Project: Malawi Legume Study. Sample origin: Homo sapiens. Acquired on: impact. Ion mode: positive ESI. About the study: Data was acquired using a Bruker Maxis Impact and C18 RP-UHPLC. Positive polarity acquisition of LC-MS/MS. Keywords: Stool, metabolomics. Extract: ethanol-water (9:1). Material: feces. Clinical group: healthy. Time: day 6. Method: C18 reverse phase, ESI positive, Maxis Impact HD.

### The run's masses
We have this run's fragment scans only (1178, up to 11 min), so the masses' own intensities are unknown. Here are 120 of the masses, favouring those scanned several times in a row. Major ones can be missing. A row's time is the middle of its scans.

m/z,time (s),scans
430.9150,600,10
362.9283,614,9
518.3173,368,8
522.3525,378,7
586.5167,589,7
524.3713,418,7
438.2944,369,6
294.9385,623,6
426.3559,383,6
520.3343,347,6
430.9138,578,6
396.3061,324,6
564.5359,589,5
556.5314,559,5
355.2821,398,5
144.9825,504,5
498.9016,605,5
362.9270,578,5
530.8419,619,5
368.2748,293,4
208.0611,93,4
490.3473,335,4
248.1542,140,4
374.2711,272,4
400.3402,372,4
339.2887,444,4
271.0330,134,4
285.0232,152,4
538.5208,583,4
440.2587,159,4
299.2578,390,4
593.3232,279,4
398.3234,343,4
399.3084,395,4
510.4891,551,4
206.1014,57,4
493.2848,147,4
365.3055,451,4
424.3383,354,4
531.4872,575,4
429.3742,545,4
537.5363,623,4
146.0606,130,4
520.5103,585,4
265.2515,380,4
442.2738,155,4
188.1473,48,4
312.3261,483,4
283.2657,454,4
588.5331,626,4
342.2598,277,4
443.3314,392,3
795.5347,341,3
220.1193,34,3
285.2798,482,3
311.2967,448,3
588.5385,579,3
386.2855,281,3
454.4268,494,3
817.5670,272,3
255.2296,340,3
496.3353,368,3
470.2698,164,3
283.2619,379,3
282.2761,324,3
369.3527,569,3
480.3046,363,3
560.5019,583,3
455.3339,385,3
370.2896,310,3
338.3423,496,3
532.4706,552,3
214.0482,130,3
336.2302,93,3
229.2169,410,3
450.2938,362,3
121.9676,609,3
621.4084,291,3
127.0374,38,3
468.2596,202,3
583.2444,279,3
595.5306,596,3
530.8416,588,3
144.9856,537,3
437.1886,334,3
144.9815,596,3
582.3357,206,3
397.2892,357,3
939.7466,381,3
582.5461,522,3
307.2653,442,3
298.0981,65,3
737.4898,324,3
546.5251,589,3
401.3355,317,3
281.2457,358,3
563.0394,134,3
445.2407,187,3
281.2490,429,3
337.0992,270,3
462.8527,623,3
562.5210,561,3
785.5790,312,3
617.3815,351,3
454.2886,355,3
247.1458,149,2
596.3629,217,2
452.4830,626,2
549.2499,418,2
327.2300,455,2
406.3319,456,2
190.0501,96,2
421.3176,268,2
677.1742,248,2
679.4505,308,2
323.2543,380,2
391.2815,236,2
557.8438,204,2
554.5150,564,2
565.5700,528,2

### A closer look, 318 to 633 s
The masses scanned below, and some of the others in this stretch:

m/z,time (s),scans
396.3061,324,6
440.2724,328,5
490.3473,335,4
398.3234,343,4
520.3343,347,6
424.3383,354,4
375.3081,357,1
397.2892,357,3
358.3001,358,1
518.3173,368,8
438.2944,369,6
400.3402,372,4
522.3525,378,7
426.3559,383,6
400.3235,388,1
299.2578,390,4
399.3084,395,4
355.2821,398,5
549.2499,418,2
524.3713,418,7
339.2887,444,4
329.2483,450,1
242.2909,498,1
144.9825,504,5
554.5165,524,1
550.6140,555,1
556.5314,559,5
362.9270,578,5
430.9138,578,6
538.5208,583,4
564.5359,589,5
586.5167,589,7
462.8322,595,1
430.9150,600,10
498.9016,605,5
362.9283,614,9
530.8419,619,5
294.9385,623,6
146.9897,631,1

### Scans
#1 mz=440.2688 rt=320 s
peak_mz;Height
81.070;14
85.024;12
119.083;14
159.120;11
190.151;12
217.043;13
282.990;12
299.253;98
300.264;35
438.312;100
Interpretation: By mass alone: 81.070 C6H9+.

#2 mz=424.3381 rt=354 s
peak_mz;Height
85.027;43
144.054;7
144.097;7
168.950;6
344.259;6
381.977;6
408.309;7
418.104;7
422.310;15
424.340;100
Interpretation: No annotation.

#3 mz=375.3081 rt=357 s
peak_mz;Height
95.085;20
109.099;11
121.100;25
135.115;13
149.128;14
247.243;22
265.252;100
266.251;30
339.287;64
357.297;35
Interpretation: Likely the lipid MG 18:0;O (C21H42O5, [M+H]+). Confidence 0.74.
Annotated peaks: 357.297 C21H41O4+ (loss of H2O); 339.287 C21H39O3+ (loss of 2 H2O); 265.252 C18H33O+; 247.243 C18H31+; 135.115 C10H15+; 121.100 C9H13+; 95.085 C7H11+

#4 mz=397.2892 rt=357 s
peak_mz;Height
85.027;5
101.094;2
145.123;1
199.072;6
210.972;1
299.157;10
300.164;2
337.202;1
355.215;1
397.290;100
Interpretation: Elutes with scan 3, and together they fit one molecule, C21H42O5, as [M+H]+ there and [M+Na]+ here. So this ion is probably C21H42NaO5+.

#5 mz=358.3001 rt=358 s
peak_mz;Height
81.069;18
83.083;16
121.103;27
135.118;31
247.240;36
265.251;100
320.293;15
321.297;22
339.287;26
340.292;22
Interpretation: By mass alone: 135.118 C10H15+, 81.069 C6H9+.

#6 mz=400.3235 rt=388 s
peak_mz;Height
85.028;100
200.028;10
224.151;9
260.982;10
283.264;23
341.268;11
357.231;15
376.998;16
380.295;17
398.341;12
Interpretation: By mass alone: 85.028 C4H5O2+. Ranked ion formulas (unconfirmed): C26H42NO2+ 0.25.

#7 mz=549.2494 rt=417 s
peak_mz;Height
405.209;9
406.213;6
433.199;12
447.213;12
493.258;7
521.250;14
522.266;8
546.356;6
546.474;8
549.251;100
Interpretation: Precursor loses CO to 521.250.

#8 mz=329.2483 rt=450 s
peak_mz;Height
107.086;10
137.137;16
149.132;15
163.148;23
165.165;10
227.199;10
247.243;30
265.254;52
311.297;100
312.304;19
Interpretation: Best ion formula, uncertain: C20H34NaO2+. Another ion of the same compound would help confirm this.

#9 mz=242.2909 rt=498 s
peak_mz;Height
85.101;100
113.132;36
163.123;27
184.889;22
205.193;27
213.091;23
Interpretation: No confident match or formula.

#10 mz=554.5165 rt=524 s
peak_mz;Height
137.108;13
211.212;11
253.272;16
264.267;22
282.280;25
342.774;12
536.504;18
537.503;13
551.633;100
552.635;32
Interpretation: Best ion formula, uncertain: C34H68NO4+. Some main peaks are unassigned, so the spectrum may be mixed.

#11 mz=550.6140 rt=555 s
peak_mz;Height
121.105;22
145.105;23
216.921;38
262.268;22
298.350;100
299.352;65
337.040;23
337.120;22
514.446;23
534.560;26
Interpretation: Not annotated.

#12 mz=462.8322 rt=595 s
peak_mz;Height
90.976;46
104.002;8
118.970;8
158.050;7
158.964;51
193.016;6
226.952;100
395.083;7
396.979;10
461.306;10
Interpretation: Reads as inorganic or metal-containing ion. A better scan would help confirm this. Confidence 0.70.

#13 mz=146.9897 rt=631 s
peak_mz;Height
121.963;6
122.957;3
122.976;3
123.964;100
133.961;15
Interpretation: Reads as inorganic or metal-containing ion. Confidence 0.80.

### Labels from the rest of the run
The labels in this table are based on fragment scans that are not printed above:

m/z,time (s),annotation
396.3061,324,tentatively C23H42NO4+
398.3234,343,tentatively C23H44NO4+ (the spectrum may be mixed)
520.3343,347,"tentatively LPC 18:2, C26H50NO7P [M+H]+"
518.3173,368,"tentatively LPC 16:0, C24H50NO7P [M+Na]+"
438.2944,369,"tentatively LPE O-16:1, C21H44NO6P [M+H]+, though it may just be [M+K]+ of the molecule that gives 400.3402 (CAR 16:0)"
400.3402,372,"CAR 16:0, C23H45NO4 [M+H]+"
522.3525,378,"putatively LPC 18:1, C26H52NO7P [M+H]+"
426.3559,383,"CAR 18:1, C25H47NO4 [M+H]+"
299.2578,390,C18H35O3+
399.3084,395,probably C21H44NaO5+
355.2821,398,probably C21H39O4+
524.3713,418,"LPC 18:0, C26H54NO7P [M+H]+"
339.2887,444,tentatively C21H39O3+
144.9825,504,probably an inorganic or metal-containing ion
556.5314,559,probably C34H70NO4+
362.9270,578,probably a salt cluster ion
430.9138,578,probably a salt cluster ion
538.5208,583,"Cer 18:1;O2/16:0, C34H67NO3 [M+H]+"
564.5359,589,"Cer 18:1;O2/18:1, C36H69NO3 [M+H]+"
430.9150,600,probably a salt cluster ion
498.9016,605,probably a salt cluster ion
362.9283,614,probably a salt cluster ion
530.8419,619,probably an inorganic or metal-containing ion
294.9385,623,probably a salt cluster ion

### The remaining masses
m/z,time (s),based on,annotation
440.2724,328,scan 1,not assigned
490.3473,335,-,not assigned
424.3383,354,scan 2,not assigned
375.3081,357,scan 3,"likely MG 18:0;O, C21H42O5 [M+H]+"
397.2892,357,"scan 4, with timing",probably [M+Na]+ of the molecule that gives 375.3081 (likely MG 18:0;O)
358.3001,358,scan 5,not assigned
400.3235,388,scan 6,not assigned
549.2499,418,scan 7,not assigned
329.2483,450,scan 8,tentatively C20H34NaO2+
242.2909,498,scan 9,not assigned
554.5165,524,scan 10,tentatively C34H68NO4+ (the spectrum may be mixed)
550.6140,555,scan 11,not assigned
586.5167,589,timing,probably [M+Na]+ of the molecule that gives 564.5359 (Cer 18:1;O2/18:1)
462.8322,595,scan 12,probably an inorganic or metal-containing ion
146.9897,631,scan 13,probably an inorganic or metal-containing ion

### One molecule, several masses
- At 357 s, 2 masses probably come from one molecule, likely MG 18:0;O (C21H42O5): 375.3081 [M+H]+ and 397.2892 [M+Na]+.
- At 589 s, 2 masses probably come from one molecule, Cer 18:1;O2/18:1 (C36H69NO3): 564.5359 [M+H]+ and 586.5167 [M+Na]+.